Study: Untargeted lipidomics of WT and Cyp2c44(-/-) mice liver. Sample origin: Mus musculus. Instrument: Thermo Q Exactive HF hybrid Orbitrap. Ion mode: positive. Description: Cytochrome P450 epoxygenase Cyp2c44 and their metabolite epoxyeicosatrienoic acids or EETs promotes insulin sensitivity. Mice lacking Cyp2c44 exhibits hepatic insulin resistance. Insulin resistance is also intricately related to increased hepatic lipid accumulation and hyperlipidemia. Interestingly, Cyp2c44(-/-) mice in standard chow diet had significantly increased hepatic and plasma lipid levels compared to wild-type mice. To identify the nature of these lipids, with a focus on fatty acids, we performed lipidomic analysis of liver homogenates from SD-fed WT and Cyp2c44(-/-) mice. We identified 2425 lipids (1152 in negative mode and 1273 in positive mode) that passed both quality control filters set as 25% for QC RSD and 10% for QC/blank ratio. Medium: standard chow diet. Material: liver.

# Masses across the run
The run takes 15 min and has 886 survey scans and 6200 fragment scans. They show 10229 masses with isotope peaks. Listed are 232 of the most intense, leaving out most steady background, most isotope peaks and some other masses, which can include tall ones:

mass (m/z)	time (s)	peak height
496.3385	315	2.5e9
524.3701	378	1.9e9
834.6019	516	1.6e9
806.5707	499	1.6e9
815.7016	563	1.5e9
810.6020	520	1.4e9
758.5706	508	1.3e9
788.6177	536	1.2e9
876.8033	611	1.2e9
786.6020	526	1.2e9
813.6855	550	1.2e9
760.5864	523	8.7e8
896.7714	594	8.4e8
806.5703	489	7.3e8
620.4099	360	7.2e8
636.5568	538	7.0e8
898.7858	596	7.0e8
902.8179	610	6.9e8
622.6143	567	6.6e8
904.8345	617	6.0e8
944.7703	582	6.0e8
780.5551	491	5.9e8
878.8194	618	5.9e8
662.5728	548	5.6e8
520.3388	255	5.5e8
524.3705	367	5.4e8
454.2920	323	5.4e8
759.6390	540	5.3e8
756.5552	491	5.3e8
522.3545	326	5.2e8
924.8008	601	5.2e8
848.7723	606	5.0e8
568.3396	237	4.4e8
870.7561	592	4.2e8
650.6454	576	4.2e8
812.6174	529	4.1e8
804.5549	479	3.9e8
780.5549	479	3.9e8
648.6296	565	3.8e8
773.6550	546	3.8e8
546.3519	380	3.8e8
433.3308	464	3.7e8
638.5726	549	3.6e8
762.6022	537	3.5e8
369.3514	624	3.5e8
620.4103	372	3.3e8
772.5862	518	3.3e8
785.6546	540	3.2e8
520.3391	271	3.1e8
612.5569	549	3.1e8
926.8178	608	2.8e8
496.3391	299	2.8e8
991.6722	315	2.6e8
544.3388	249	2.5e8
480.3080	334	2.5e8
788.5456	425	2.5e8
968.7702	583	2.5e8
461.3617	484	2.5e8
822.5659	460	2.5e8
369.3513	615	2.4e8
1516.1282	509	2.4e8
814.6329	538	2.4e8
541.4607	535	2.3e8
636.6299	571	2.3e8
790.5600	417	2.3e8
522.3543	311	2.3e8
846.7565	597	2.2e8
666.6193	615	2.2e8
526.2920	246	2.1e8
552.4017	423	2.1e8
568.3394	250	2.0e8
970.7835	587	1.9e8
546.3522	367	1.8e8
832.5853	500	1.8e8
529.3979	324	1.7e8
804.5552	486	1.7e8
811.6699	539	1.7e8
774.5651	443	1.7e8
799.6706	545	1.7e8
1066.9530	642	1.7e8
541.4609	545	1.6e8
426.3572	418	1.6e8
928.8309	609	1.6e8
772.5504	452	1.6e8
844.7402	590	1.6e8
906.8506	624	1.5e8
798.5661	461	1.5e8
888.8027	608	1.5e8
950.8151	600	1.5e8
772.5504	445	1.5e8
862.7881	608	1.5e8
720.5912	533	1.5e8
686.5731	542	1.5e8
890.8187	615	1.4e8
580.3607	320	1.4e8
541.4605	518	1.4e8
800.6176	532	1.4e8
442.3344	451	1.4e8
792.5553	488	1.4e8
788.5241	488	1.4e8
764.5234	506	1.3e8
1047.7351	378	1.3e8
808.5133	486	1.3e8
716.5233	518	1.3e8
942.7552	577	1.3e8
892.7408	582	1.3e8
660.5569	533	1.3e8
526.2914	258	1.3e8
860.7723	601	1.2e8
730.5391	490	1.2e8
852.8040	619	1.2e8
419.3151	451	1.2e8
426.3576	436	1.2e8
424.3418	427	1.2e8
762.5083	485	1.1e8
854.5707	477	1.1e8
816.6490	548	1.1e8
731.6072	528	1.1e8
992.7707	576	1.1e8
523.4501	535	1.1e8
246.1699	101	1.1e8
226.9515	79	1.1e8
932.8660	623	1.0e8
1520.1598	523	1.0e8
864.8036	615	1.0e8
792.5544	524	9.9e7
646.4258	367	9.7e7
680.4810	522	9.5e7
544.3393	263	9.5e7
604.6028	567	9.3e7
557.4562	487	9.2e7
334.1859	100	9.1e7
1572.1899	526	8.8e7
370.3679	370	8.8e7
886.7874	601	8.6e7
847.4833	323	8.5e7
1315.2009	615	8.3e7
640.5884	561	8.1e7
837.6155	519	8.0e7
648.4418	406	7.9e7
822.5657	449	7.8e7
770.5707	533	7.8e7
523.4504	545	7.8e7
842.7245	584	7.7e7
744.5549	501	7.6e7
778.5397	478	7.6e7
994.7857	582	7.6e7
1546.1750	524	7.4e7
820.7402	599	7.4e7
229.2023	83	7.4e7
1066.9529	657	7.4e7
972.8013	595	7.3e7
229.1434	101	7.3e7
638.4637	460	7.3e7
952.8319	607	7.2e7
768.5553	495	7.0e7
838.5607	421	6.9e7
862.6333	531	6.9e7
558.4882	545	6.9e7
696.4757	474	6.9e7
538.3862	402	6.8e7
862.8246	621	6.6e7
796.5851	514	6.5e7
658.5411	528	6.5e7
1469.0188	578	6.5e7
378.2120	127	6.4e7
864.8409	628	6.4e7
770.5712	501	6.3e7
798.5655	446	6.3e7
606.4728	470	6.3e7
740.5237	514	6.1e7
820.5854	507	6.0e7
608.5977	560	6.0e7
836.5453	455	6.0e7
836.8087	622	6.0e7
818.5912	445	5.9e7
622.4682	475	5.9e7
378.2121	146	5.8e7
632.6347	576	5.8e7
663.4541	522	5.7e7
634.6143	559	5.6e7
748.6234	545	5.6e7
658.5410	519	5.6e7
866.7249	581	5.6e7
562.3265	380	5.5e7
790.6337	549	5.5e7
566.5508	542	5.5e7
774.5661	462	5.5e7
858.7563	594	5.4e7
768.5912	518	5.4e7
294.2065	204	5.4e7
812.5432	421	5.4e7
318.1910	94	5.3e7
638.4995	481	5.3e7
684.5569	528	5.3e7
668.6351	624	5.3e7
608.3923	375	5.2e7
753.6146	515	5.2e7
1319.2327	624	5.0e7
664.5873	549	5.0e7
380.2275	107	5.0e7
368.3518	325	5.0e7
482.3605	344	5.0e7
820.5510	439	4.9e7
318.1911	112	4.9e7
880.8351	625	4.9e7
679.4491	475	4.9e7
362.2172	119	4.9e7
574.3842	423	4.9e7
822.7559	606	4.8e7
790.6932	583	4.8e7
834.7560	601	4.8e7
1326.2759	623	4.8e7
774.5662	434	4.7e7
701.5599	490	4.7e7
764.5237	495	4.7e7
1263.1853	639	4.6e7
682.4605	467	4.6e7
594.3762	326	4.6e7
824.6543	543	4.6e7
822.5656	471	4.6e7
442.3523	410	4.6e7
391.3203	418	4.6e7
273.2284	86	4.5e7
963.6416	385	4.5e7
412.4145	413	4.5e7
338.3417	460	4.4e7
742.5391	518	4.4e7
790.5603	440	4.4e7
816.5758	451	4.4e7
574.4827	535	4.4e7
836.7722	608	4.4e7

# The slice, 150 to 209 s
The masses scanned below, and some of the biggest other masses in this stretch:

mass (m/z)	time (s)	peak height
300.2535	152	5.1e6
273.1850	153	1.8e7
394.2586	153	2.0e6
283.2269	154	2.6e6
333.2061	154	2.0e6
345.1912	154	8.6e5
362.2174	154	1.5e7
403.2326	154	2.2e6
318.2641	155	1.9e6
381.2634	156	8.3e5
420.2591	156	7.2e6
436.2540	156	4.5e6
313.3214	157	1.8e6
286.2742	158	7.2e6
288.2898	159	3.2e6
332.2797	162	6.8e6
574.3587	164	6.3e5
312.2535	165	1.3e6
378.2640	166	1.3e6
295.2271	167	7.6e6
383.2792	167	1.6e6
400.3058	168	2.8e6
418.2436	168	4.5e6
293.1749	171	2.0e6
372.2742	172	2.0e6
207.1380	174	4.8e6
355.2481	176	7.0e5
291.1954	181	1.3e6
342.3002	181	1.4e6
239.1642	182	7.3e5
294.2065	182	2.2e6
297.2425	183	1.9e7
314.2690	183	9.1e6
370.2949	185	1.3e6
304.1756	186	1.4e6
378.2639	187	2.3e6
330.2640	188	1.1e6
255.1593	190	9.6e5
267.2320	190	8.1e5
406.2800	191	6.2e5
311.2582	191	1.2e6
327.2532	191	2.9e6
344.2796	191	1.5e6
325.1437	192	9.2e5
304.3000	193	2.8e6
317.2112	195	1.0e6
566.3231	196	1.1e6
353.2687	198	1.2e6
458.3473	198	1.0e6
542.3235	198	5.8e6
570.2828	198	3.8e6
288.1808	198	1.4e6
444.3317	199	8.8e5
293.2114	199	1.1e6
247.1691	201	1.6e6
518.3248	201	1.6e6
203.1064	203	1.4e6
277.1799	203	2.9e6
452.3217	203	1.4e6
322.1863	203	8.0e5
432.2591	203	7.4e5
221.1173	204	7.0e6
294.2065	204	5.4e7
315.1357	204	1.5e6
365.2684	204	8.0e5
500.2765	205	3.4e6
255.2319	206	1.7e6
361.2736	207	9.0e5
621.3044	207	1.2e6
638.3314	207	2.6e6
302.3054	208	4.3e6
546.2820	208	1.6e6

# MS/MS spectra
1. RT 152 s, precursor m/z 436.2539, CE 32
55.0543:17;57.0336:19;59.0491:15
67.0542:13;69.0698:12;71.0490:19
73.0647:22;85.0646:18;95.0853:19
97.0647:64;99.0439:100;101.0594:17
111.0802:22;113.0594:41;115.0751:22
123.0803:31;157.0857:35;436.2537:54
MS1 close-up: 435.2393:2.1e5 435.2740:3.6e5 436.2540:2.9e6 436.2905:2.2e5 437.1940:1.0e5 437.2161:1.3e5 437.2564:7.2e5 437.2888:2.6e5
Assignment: C20H38NO9+; most likely C20H34O9 as [M+NH4]+. No structure assigned.
Annotated peaks: m/z 55.0543 C4H7+; m/z 57.0336 C3H5O+; m/z 59.0491 C3H7O+; m/z 67.0542 C5H7+; m/z 69.0698 C5H9+; m/z 71.0490 C4H7O+; m/z 73.0647 C4H9O+; m/z 85.0646 C5H9O+; m/z 95.0853 C7H11+; m/z 97.0647 C6H9O+; m/z 99.0439 C5H7O2+; m/z 101.0594 C5H9O2+; m/z 111.0802 C7H11O+; m/z 113.0594 C6H9O2+; m/z 115.0751 C6H11O2+; m/z 157.0857 C8H13O3+; m/z 436.2537 C20H38NO9+ precursor

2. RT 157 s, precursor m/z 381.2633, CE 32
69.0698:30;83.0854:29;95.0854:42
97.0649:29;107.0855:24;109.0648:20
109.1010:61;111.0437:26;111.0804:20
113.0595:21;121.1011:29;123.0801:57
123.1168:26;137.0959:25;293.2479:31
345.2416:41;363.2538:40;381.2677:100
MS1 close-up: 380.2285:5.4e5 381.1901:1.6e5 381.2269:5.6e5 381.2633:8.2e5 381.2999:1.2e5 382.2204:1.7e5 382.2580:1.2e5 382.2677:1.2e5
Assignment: Candidate ion formulas, none certain: C22H37O5+ 0.97. If C22H37O5+: peaks explained: 363.2538 C22H35O4+, 345.2416 C22H33O3+, 293.2479 C19H33O2+, 137.0959 C9H13O+, 113.0595 C6H9O2+, 111.0804 C7H11O+, 111.0437 C6H7O2+, 109.1010 C8H13+, 109.0648 C7H9O+, 107.0855 C8H11+, 97.0649 C6H9O+, 95.0854 C7H11+, 83.0854 C6H11+, 69.0698 C5H9+. Neutral losses: H2O to 363.2538, 2 H2O to 345.2416. The spectrum may be mixed.

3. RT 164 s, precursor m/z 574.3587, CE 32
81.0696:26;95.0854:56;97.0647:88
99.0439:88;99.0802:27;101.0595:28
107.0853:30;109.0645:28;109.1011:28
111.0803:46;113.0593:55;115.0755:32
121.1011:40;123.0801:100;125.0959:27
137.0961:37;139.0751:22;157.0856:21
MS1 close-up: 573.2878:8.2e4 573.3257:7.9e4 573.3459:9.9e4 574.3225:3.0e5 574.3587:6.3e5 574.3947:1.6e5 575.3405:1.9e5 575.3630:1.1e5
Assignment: Best ion formula, uncertain: C30H48N5O6+. The call may need more than this one scan.
Annotated peaks: m/z 81.0696 C6H9+; m/z 95.0854 C7H11+; m/z 97.0647 C6H9O+; m/z 99.0439 C5H7O2+; m/z 99.0802 C6H11O+; m/z 101.0595 C5H9O2+; m/z 107.0853 C8H11+; m/z 109.0645 C7H9O+; m/z 109.1011 C8H13+; m/z 111.0803 C7H11O+; m/z 113.0593 C6H9O2+; m/z 115.0755 C6H11O2+; m/z 125.0959 C8H13O+; m/z 137.0961 C9H13O+; m/z 139.0751 C8H11O2+; m/z 157.0856 C8H13O3+

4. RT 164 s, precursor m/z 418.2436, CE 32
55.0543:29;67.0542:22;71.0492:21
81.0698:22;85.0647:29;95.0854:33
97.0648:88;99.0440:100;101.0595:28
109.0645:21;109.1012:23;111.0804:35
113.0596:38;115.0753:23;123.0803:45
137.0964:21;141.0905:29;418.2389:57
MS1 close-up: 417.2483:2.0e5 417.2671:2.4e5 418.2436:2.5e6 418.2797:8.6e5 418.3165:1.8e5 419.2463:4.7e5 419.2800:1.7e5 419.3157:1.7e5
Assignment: Candidate ion formulas, none certain: C20H36NO8+ 0.69. Top candidate: [M+NH4]+ of C20H32O8. If C20H36NO8+: fragments: 141.0905 C8H13O2+, 137.0964 C9H13O+, 115.0753 C6H11O2+, 113.0596 C6H9O2+, 111.0804 C7H11O+, 109.1012 C8H13+, 109.0645 C7H9O+, 101.0595 C5H9O2+, 99.0440 C5H7O2+, 97.0648 C6H9O+, 95.0854 C7H11+, 85.0647 C5H9O+, 81.0698 C6H9+, 71.0492 C4H7O+, 67.0542 C5H7+, 55.0543 C4H7+.

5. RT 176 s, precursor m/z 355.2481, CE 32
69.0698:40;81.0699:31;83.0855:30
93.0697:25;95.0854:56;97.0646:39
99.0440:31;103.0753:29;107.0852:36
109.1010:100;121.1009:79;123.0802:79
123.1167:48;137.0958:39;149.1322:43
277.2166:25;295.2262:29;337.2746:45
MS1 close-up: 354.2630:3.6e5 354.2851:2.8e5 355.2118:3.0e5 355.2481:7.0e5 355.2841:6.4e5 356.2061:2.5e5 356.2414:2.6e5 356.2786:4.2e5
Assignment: C20H35O5+; most likely C20H34O5 as [M+H]+. No structure assigned. The spectrum may be mixed.
Annotated peaks: m/z 69.0698 C5H9+; m/z 81.0699 C6H9+; m/z 83.0855 C6H11+; m/z 93.0697 C7H9+; m/z 95.0854 C7H11+; m/z 97.0646 C6H9O+; m/z 99.0440 C5H7O2+; m/z 103.0753 C5H11O2+; m/z 107.0852 C8H11+; m/z 109.1010 C8H13+; m/z 137.0958 C9H13O+; m/z 149.1322 C11H17+; m/z 277.2166 C18H29O2+ loss of C2H6O3; m/z 295.2262 C18H31O3+ loss of C2H4O2

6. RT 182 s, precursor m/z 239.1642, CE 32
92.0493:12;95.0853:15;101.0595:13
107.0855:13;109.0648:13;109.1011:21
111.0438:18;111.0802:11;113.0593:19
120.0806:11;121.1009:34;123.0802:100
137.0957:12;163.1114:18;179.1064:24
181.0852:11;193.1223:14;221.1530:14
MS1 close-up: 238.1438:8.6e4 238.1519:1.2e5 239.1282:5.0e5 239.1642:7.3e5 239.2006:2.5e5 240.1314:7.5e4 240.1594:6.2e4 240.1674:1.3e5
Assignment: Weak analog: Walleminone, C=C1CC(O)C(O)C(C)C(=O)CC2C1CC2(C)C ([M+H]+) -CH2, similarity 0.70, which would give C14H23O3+. Candidate ion formulas, none certain: C14H23O3+ 0.92. If C14H23O3+: peaks explained: 221.1530 C14H21O2+, 193.1223 C12H17O2+, 181.0852 C10H13O3+, 179.1064 C11H15O2+, 163.1114 C11H15O+, 137.0957 C9H13O+, 113.0593 C6H9O2+, 111.0802 C7H11O+, 111.0438 C6H7O2+, 109.1011 C8H13+, 109.0648 C7H9O+, 107.0855 C8H11+, 101.0595 C5H9O2+, 95.0853 C7H11+. The spectrum may be mixed.

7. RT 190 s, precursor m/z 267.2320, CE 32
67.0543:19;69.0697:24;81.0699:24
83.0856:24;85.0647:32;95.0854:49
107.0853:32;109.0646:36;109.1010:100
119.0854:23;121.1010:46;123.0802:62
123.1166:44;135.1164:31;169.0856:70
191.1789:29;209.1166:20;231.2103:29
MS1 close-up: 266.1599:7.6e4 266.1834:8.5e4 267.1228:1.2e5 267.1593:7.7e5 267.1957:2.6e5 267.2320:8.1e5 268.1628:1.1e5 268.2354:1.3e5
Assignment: C17H31O2+; most likely C17H30O2 as [M+H]+. No structure assigned. The spectrum may be mixed.
Annotated peaks: m/z 67.0543 C5H7+; m/z 69.0697 C5H9+; m/z 81.0699 C6H9+; m/z 83.0856 C6H11+; m/z 85.0647 C5H9O+; m/z 95.0854 C7H11+; m/z 107.0853 C8H11+; m/z 109.0646 C7H9O+; m/z 109.1010 C8H13+; m/z 119.0854 C9H11+; m/z 135.1164 C10H15+; m/z 191.1789 C14H23+ loss of C3H8O2; m/z 231.2103 C17H27+ loss of 2 H2O

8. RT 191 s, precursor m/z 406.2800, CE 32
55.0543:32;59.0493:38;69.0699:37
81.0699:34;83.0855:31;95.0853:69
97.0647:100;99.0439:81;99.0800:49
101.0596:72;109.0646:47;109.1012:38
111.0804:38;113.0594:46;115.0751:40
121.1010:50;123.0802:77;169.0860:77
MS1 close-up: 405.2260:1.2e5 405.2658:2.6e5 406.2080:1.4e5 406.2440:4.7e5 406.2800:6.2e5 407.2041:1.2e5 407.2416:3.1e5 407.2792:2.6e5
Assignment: C20H40NO7+; most likely C20H36O7 as [M+NH4]+. No structure assigned.
Annotated peaks: m/z 55.0543 C4H7+; m/z 59.0493 C3H7O+; m/z 69.0699 C5H9+; m/z 81.0699 C6H9+; m/z 83.0855 C6H11+; m/z 95.0853 C7H11+; m/z 97.0647 C6H9O+; m/z 99.0439 C5H7O2+; m/z 99.0800 C6H11O+; m/z 101.0596 C5H9O2+; m/z 109.0646 C7H9O+; m/z 109.1012 C8H13+; m/z 111.0804 C7H11O+; m/z 113.0594 C6H9O2+; m/z 115.0751 C6H11O2+; m/z 169.0860 C9H13O3+

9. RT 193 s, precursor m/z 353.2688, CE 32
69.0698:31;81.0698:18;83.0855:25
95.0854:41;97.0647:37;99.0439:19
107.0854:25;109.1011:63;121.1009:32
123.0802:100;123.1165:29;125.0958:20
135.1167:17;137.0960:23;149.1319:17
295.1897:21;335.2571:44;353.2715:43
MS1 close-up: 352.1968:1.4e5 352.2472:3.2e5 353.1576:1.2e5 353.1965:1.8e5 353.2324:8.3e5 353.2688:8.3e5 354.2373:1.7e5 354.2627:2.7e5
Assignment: C21H37O4+; most likely C21H36O4 as [M+H]+. No structure assigned. The spectrum may be mixed.
Annotated peaks: m/z 69.0698 C5H9+; m/z 81.0698 C6H9+; m/z 83.0855 C6H11+; m/z 95.0854 C7H11+; m/z 97.0647 C6H9O+; m/z 99.0439 C5H7O2+; m/z 107.0854 C8H11+; m/z 109.1011 C8H13+; m/z 125.0958 C8H13O+; m/z 135.1167 C10H15+; m/z 137.0960 C9H13O+; m/z 149.1319 C11H17+; m/z 295.1897 C17H27O4+ loss of C4H10; m/z 335.2571 C21H35O3+ loss of H2O; m/z 353.2715 C21H37O4+ precursor

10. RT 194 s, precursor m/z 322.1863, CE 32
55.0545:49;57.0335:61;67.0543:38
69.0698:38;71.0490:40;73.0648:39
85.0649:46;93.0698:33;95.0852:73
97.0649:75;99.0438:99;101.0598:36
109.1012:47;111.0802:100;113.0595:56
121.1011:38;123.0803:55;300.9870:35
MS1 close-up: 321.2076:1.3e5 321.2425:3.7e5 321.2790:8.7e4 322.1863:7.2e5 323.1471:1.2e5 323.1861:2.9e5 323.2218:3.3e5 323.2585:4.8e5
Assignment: C14H28NO7+; most likely C14H24O7 as [M+NH4]+. No structure assigned.
Annotated peaks: m/z 55.0545 C4H7+; m/z 57.0335 C3H5O+; m/z 67.0543 C5H7+; m/z 69.0698 C5H9+; m/z 71.0490 C4H7O+; m/z 73.0648 C4H9O+; m/z 85.0649 C5H9O+; m/z 93.0698 C7H9+; m/z 95.0852 C7H11+; m/z 97.0649 C6H9O+; m/z 99.0438 C5H7O2+; m/z 101.0598 C5H9O2+; m/z 109.1012 C8H13+; m/z 111.0802 C7H11O+; m/z 113.0595 C6H9O2+

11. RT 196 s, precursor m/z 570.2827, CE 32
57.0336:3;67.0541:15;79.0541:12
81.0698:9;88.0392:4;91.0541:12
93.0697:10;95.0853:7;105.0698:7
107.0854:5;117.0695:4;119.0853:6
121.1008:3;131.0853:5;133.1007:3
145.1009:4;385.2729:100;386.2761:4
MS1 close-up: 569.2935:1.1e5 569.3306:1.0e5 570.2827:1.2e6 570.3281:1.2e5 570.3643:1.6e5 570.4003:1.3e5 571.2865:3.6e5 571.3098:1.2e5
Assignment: Tentative: LPS 22:6 (C28H44NO9P, [M+H]+). Compound class: lysophosphatidylserine.
Annotated peaks: m/z 91.0541 C7H7+; m/z 93.0697 C7H9+; m/z 95.0853 C7H11+; m/z 105.0698 C8H9+; m/z 107.0854 C8H11+; m/z 117.0695 C9H9+; m/z 119.0853 C9H11+; m/z 131.0853 C10H11+; m/z 133.1007 C10H13+; m/z 145.1009 C11H13+

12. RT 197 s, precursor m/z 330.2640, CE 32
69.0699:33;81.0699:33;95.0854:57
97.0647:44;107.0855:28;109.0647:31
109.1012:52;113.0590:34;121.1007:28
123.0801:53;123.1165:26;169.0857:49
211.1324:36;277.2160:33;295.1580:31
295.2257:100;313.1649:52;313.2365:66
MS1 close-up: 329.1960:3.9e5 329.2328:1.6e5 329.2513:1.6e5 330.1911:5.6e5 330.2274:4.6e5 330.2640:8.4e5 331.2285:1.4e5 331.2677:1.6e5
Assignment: C18H36NO4+; most likely C18H32O4 as [M+NH4]+. No structure assigned. The spectrum may be mixed.
Annotated peaks: m/z 69.0699 C5H9+; m/z 81.0699 C6H9+; m/z 95.0854 C7H11+; m/z 97.0647 C6H9O+; m/z 107.0855 C8H11+; m/z 109.0647 C7H9O+; m/z 109.1012 C8H13+; m/z 113.0590 C6H9O2+; m/z 169.0857 C9H13O3+; m/z 277.2160 C18H29O2+ loss of 2 H2O + NH3; m/z 295.2257 C18H31O3+ loss of H2O + NH3; m/z 313.2365 C18H33O4+ loss of NH3

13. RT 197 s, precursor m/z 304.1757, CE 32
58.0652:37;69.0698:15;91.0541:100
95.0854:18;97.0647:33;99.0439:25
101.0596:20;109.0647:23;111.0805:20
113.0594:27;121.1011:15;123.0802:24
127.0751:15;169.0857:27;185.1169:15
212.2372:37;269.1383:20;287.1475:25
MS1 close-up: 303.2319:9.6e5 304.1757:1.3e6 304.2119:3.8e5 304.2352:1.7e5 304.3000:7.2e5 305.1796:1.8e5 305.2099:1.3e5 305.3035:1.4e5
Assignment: Best ion formula, uncertain: C14H26NO6+. The spectrum may be mixed.
Annotated peaks: m/z 58.0652 C3H8N+; m/z 69.0698 C5H9+; m/z 91.0541 C7H7+; m/z 95.0854 C7H11+; m/z 97.0647 C6H9O+; m/z 99.0439 C5H7O2+; m/z 101.0596 C5H9O2+; m/z 109.0647 C7H9O+; m/z 111.0805 C7H11O+; m/z 113.0594 C6H9O2+; m/z 127.0751 C7H11O2+; m/z 169.0857 C9H13O3+; m/z 185.1169 C10H17O3+; m/z 269.1383 C14H21O5+ loss of H2O + NH3; m/z 287.1475 C14H23O6+ loss of NH3

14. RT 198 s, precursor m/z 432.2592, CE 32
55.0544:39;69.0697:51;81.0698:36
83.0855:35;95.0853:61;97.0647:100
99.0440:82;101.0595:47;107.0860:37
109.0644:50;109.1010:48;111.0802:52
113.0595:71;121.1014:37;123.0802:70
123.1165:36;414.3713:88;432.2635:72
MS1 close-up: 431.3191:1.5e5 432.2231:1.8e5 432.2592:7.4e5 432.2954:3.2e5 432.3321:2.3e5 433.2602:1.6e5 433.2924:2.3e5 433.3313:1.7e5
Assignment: C21H38NO8+; most likely C21H34O8 as [M+NH4]+. No structure assigned. The spectrum may be mixed.
Annotated peaks: m/z 55.0544 C4H7+; m/z 69.0697 C5H9+; m/z 81.0698 C6H9+; m/z 83.0855 C6H11+; m/z 95.0853 C7H11+; m/z 97.0647 C6H9O+; m/z 99.0440 C5H7O2+; m/z 101.0595 C5H9O2+; m/z 107.0860 C8H11+; m/z 109.0644 C7H9O+; m/z 109.1010 C8H13+; m/z 111.0802 C7H11O+; m/z 113.0595 C6H9O2+; m/z 432.2635 C21H38NO8+ precursor

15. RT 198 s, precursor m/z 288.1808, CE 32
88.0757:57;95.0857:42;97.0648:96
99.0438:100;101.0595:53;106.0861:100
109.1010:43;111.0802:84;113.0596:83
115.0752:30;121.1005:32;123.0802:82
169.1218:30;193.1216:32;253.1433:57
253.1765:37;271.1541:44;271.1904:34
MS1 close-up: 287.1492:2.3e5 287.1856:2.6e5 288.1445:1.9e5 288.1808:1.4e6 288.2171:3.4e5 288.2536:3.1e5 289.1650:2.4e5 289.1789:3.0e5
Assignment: Best ion formula, uncertain: C14H26NO5+.
Annotated peaks: m/z 95.0857 C7H11+; m/z 97.0648 C6H9O+; m/z 99.0438 C5H7O2+; m/z 101.0595 C5H9O2+; m/z 109.1010 C8H13+; m/z 111.0802 C7H11O+; m/z 113.0596 C6H9O2+; m/z 115.0752 C6H11O2+; m/z 169.1218 C10H17O2+; m/z 193.1216 C12H17O2+; m/z 253.1433 C14H21O4+ loss of H2O + NH3; m/z 271.1541 C14H23O5+ loss of NH3

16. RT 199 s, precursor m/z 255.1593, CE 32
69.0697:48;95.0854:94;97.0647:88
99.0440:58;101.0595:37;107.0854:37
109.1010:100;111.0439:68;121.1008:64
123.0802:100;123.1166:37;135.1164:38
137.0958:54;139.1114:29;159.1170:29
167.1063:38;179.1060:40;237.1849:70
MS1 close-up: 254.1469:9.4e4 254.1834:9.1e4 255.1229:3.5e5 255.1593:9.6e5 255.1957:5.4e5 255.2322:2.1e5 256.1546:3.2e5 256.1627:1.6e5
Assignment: C14H23O4+; most likely C14H22O4 as [M+H]+. No structure assigned. The spectrum may be mixed.
Annotated peaks: m/z 69.0697 C5H9+; m/z 95.0854 C7H11+; m/z 97.0647 C6H9O+; m/z 99.0440 C5H7O2+; m/z 101.0595 C5H9O2+; m/z 107.0854 C8H11+; m/z 109.1010 C8H13+; m/z 111.0439 C6H7O2+; m/z 135.1164 C10H15+; m/z 137.0958 C9H13O+; m/z 139.1114 C9H15O+; m/z 159.1170 C12H15+; m/z 167.1063 C10H15O2+ loss of C4H8O2; m/z 179.1060 C11H15O2+ loss of C3H8O2

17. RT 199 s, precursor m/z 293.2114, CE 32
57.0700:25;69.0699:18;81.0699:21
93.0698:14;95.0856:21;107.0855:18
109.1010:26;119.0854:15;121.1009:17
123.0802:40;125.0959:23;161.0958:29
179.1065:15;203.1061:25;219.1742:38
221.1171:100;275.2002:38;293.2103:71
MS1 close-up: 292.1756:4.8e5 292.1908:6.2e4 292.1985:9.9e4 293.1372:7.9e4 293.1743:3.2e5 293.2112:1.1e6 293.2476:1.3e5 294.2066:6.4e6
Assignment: Composition C18H29O3+; not identified further.
Annotated peaks: m/z 57.0700 C4H9+; m/z 69.0699 C5H9+; m/z 81.0699 C6H9+; m/z 93.0698 C7H9+; m/z 95.0856 C7H11+; m/z 107.0855 C8H11+; m/z 109.1010 C8H13+; m/z 119.0854 C9H11+; m/z 125.0959 C8H13O+; m/z 161.0958 C11H13O+; m/z 179.1065 C11H15O2+; m/z 219.1742 C15H23O+ loss of C3H6O2; m/z 221.1171 C13H17O3+ loss of C5H12; m/z 275.2002 C18H27O2+ loss of H2O; m/z 293.2103 C18H29O3+ precursor

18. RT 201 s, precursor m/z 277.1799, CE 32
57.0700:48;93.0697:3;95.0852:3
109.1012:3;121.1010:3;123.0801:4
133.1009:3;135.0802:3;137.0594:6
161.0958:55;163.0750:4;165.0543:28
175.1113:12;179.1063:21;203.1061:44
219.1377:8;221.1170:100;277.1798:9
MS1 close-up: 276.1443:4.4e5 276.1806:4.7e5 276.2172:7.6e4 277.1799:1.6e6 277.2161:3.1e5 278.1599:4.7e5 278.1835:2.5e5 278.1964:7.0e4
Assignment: Composition C17H25O3+; not identified further.
Annotated peaks: m/z 57.0700 C4H9+; m/z 137.0594 C8H9O2+; m/z 161.0958 C11H13O+; m/z 165.0543 C9H9O3+; m/z 175.1113 C12H15O+; m/z 179.1063 C11H15O2+ loss of C6H10O; m/z 203.1061 C13H15O2+ loss of C4H10O; m/z 219.1377 C14H19O2+ loss of C3H6O; m/z 221.1170 C13H17O3+ loss of C4H8; m/z 277.1798 C17H25O3+ precursor

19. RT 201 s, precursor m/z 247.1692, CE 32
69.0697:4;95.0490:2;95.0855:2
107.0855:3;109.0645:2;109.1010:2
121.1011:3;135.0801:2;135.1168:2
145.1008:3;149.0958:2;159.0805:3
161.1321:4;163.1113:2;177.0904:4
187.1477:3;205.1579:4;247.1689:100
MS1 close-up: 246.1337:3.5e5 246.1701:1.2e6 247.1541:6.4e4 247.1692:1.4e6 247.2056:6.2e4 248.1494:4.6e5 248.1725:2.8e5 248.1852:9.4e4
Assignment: Composition C16H23O2+; not identified further.
Annotated peaks: m/z 69.0697 C5H9+; m/z 95.0490 C6H7O+; m/z 95.0855 C7H11+; m/z 107.0855 C8H11+; m/z 109.0645 C7H9O+; m/z 109.1010 C8H13+; m/z 135.0801 C9H11O+; m/z 135.1168 C10H15+; m/z 145.1008 C11H13+; m/z 149.0958 C10H13O+ loss of C6H10O; m/z 159.0805 C11H11O+ loss of C5H12O; m/z 161.1321 C12H17+ loss of C4H6O2; m/z 163.1113 C11H15O+ loss of C5H8O; m/z 177.0904 C11H13O2+ loss of C5H10; m/z 187.1477 C14H19+ loss of C2H4O2; m/z 205.1579 C14H21O+ loss of C2H2O; m/z 247.1689 C16H23O2+ precursor

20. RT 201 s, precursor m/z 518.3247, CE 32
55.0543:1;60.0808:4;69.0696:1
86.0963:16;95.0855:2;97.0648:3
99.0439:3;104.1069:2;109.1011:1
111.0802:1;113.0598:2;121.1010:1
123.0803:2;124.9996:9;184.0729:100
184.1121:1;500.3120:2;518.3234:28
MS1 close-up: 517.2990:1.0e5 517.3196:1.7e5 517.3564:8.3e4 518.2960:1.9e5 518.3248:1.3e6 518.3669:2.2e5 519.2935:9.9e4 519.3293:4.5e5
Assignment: C26H49NO7P+; most likely C26H48NO7P as [M+H]+. No structure assigned. Likely class: Glycerophospholipids.
Annotated peaks: m/z 86.0963 C5H12N+; m/z 124.9996 C2H6O4P+; m/z 184.0729 C5H15NO4P+; m/z 518.3234 C26H49NO7P+ precursor

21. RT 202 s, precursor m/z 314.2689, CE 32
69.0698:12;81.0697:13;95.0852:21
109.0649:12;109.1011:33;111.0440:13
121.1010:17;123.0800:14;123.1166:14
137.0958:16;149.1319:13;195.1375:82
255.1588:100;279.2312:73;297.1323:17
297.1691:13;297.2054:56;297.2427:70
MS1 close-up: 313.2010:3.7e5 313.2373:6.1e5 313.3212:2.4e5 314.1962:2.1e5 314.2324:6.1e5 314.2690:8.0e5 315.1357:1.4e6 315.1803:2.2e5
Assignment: C18H36NO3+; most likely C18H32O3 as [M+NH4]+. No structure assigned. The spectrum may be mixed.
Annotated peaks: m/z 69.0698 C5H9+; m/z 81.0697 C6H9+; m/z 95.0852 C7H11+; m/z 109.0649 C7H9O+; m/z 109.1011 C8H13+; m/z 111.0440 C6H7O2+; m/z 137.0958 C9H13O+; m/z 149.1319 C11H17+; m/z 279.2312 C18H31O2+ loss of H2O + NH3; m/z 297.2427 C18H33O3+ loss of NH3

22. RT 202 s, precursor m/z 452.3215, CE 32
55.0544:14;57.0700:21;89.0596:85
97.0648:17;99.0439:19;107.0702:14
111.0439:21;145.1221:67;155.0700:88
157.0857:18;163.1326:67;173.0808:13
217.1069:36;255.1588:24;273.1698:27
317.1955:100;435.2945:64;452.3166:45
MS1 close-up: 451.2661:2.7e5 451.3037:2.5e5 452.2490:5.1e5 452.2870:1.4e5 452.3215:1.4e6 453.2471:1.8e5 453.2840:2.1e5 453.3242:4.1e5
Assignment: Composition C22H46NO8+; not identified further.
Annotated peaks: m/z 55.0544 C4H7+; m/z 57.0700 C4H9+; m/z 89.0596 C4H9O2+; m/z 97.0648 C6H9O+; m/z 99.0439 C5H7O2+; m/z 107.0702 C4H11O3+; m/z 111.0439 C6H7O2+; m/z 145.1221 C8H17O2+; m/z 155.0700 C8H11O3+; m/z 157.0857 C8H13O3+; m/z 163.1326 C8H19O3+; m/z 173.0808 C8H13O4+; m/z 217.1069 C10H17O5+; m/z 435.2945 C22H43O8+ loss of NH3; m/z 452.3166 C22H46NO8+ precursor

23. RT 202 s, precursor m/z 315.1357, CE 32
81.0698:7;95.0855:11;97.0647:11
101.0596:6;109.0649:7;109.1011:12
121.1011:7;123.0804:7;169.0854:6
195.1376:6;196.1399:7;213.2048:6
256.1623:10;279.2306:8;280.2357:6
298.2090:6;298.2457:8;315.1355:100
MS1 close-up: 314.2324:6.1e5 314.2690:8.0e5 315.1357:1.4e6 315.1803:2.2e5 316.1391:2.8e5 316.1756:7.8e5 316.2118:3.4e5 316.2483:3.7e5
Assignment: Appears at about the same time as scan 18, and together they fit one molecule, C17H24O3, as [M+H]+ there and [M+K]+ here. So this ion is probably C17H24KO3+.
Annotated peaks: m/z 81.0698 C6H9+; m/z 95.0855 C7H11+; m/z 97.0647 C6H9O+; m/z 101.0596 C5H9O2+; m/z 109.0649 C7H9O+; m/z 109.1011 C8H13+; m/z 169.0854 C9H13O3+; m/z 195.1376 C12H19O2+; m/z 315.1355 C17H24KO3+ precursor

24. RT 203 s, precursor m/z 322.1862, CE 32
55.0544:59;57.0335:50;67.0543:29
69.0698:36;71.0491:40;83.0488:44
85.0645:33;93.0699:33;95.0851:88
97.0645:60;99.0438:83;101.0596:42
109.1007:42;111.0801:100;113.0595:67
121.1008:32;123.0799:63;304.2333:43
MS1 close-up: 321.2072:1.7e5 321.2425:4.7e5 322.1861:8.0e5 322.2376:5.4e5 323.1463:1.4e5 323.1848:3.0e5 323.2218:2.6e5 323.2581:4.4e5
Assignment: C14H28NO7+; most likely C14H24O7 as [M+NH4]+. No structure assigned. The spectrum may be mixed.
Annotated peaks: m/z 55.0544 C4H7+; m/z 57.0335 C3H5O+; m/z 67.0543 C5H7+; m/z 69.0698 C5H9+; m/z 71.0491 C4H7O+; m/z 83.0488 C5H7O+; m/z 85.0645 C5H9O+; m/z 93.0699 C7H9+; m/z 95.0851 C7H11+; m/z 97.0645 C6H9O+; m/z 99.0438 C5H7O2+; m/z 101.0596 C5H9O2+; m/z 109.1007 C8H13+; m/z 111.0801 C7H11O+; m/z 113.0595 C6H9O2+

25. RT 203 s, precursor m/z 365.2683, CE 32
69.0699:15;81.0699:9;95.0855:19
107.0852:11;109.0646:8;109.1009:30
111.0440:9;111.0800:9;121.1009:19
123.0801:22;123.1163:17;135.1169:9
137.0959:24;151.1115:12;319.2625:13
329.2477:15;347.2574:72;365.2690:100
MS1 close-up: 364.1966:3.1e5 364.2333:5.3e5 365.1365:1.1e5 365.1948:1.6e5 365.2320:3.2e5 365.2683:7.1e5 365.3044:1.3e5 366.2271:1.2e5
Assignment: Composition C22H37O4+; not identified further.
Annotated peaks: m/z 69.0699 C5H9+; m/z 81.0699 C6H9+; m/z 95.0855 C7H11+; m/z 107.0852 C8H11+; m/z 109.0646 C7H9O+; m/z 109.1009 C8H13+; m/z 111.0440 C6H7O2+; m/z 111.0800 C7H11O+; m/z 135.1169 C10H15+; m/z 137.0959 C9H13O+; m/z 151.1115 C10H15O+; m/z 319.2625 C21H35O2+ loss of CH2O2; m/z 329.2477 C22H33O2+ loss of 2 H2O; m/z 347.2574 C22H35O3+ loss of H2O; m/z 365.2690 C22H37O4+ precursor

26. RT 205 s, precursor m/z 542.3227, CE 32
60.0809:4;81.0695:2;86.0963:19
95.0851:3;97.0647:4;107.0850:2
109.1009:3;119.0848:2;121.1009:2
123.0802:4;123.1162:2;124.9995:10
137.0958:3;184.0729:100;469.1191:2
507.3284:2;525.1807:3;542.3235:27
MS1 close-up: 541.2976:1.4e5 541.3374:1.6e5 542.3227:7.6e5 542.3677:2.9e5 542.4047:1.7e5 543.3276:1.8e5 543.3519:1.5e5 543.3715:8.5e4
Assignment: Composition C28H49NO7P+; not identified further.
Annotated peaks: m/z 86.0963 C5H12N+; m/z 124.9995 C2H6O4P+; m/z 184.0729 C5H15NO4P+; m/z 542.3235 C28H49NO7P+ precursor

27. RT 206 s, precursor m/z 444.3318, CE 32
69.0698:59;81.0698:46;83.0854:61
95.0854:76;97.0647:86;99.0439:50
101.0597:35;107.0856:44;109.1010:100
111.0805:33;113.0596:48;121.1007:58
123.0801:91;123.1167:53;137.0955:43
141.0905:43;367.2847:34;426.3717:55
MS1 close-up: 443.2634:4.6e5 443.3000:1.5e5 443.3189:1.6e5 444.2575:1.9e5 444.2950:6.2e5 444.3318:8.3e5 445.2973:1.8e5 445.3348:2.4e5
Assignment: C24H46NO6+; most likely C24H42O6 as [M+NH4]+. No structure assigned.
Annotated peaks: m/z 69.0698 C5H9+; m/z 81.0698 C6H9+; m/z 83.0854 C6H11+; m/z 95.0854 C7H11+; m/z 97.0647 C6H9O+; m/z 99.0439 C5H7O2+; m/z 101.0597 C5H9O2+; m/z 107.0856 C8H11+; m/z 109.1010 C8H13+; m/z 111.0805 C7H11O+; m/z 113.0596 C6H9O2+; m/z 137.0955 C9H13O+; m/z 141.0905 C8H13O2+; m/z 367.2847 C22H39O4+ loss of C2H7NO2

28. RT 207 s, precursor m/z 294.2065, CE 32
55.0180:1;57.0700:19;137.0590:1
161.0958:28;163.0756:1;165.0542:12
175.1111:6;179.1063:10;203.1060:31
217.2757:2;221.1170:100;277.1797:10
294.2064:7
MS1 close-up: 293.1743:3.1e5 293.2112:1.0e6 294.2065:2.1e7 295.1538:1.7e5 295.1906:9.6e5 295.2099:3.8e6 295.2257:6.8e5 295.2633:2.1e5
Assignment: Appears at about the same time as scan 18, and together they fit one molecule, C17H24O3, as [M+H]+ there and [M+NH4]+ here. That would make the ion C17H28NO3+.
Annotated peaks: m/z 57.0700 C4H9+; m/z 161.0958 C11H13O+; m/z 165.0542 C9H9O3+; m/z 175.1111 C12H15O+; m/z 179.1063 C11H15O2+; m/z 221.1170 C13H17O3+ loss of C4H11N; m/z 277.1797 C17H25O3+ loss of NH3; m/z 294.2064 C17H28NO3+ precursor

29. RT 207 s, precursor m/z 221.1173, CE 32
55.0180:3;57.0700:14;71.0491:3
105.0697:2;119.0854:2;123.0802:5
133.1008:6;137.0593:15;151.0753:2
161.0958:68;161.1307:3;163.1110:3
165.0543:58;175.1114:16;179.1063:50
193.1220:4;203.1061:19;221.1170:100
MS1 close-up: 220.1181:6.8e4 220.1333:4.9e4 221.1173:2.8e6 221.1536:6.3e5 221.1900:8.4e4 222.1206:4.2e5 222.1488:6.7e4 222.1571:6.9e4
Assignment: Composition C13H17O3+; not identified further.
Annotated peaks: m/z 55.0180 C3H3O+; m/z 57.0700 C4H9+; m/z 71.0491 C4H7O+; m/z 133.1008 C10H13+ loss of C3H4O3; m/z 137.0593 C8H9O2+ loss of C5H8O; m/z 161.0958 C11H13O+ loss of C2H4O2; m/z 165.0543 C9H9O3+ loss of C4H8; m/z 175.1114 C12H15O+ loss of CH2O2; m/z 179.1063 C11H15O2+ loss of C2H2O; m/z 193.1220 C12H17O2+ loss of CO; m/z 203.1061 C13H15O2+ loss of H2O; m/z 221.1170 C13H17O3+ precursor

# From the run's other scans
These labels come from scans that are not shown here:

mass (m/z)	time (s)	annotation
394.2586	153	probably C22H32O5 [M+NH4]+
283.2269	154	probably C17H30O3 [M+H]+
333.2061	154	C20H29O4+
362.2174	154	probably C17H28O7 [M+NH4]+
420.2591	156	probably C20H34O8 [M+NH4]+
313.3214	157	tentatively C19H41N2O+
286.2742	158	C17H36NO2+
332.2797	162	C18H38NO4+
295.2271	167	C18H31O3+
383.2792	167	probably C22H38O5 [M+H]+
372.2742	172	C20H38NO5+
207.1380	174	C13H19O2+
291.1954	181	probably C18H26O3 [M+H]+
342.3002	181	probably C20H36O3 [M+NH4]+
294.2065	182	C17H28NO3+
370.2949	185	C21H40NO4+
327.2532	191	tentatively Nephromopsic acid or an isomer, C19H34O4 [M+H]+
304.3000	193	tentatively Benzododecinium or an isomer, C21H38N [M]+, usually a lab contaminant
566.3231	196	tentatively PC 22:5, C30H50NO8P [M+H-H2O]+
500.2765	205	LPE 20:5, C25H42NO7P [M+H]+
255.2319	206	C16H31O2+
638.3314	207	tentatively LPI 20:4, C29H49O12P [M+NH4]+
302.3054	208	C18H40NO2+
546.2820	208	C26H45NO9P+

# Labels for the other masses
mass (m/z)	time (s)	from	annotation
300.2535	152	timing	probably [M+NH4]+ of the molecule that gives 283.2269 (C17H30O3)
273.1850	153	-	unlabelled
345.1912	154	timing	probably [M+H]+ of the molecule that gives 362.2174 (C17H28O7)
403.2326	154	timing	probably [M+H]+ of the molecule that gives 420.2591 (C20H34O8)
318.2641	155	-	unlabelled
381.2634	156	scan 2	unlabelled
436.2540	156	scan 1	probably C20H34O9 [M+NH4]+
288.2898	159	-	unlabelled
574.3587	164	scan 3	tentatively C30H48N5O6+
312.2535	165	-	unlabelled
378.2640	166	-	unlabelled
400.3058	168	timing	probably [M+NH4]+ of the molecule that gives 383.2792 (C22H38O5)
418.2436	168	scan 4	unlabelled
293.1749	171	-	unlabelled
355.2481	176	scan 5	probably C20H34O5 [M+H]+ (the spectrum may be mixed)
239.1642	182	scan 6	unlabelled
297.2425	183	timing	probably [M+H]+ of the molecule that gives 314.2690 (C18H32O3)
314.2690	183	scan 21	probably C18H32O3 [M+NH4]+ (the spectrum may be mixed)
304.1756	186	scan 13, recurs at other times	tentatively C14H26NO6+ (the spectrum may be mixed) (perhaps background, or a peak's tail)
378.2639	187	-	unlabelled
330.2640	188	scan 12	probably C18H32O4 [M+NH4]+ (the spectrum may be mixed)
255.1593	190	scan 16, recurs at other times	probably C14H22O4 [M+H]+ (the spectrum may be mixed) (perhaps background, or a peak's tail)
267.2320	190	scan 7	probably C17H30O2 [M+H]+ (the spectrum may be mixed)
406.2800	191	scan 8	probably C20H36O7 [M+NH4]+
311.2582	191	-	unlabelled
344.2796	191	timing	probably [M+NH4]+ of the molecule that gives 327.2532 (tentatively Nephromopsic acid or an isomer)
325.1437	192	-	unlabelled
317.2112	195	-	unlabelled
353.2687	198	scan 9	probably C21H36O4 [M+H]+ (the spectrum may be mixed)
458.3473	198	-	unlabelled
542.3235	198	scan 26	C28H49NO7P+
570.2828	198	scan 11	tentatively LPS 22:6 or an isomer, C28H44NO9P [M+H]+
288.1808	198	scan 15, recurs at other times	tentatively C14H26NO5+ (perhaps background, or a peak's tail)
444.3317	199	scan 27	probably C24H42O6 [M+NH4]+
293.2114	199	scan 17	C18H29O3+
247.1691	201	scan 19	C16H23O2+
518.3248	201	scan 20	probably C26H48NO7P [M+H]+
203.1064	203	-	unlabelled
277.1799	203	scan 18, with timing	probably [M+H]+ of the molecule that gives 294.2065 (C17H24O3)
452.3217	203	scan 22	C22H46NO8+
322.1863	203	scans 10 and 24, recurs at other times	probably C14H24O7 [M+NH4]+ (perhaps background, or a peak's tail)
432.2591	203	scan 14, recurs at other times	probably C21H34O8 [M+NH4]+ (the spectrum may be mixed) (perhaps background, or a peak's tail)
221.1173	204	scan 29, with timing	C13H17O3+, probably an in-source fragment of the molecule that gives 294.2065 (C17H24O3)
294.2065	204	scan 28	C17H28NO3+, which with 277.1799, 315.1357 and 221.1173 fits [M+NH4]+ of C17H24O3
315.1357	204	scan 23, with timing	probably [M+K]+ of the molecule that gives 294.2065 (C17H24O3)
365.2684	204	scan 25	C22H37O4+
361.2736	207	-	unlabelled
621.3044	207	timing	probably [M+H]+ of the molecule that gives 638.3314 (tentatively LPI 20:4)

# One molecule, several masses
- At 154 s, 2 masses probably come from one molecule, C17H28O7: 362.2174 [M+NH4]+ and 345.1912 [M+H]+.
- At 154 s, 2 masses probably come from one molecule, C17H30O3: 283.2269 [M+H]+ and 300.2535 [M+NH4]+.
- At 156 s, 2 masses probably come from one molecule, C20H34O8: 420.2591 [M+NH4]+ and 403.2326 [M+H]+.
- At 167 s, 2 masses probably come from one molecule, C22H38O5: 383.2792 [M+H]+ and 400.3058 [M+NH4]+.
- At 183 s, 2 masses probably come from one molecule, C18H32O3: 314.2690 [M+NH4]+ and 297.2425 [M+H]+.
- At 191 s, 2 masses probably come from one molecule, tentatively Nephromopsic acid or an isomer (C19H34O4): 327.2532 [M+H]+ and 344.2796 [M+NH4]+.
- At 204 s, 4 masses probably come from one molecule, C17H24O3: 294.2065 [M+NH4]+, 277.1799 [M+H]+, 315.1357 [M+K]+ and 221.1173 fragment.
- At 207 s, 2 masses probably come from one molecule, tentatively LPI 20:4 (C29H49O12P): 638.3314 [M+NH4]+ and 621.3044 [M+H]+.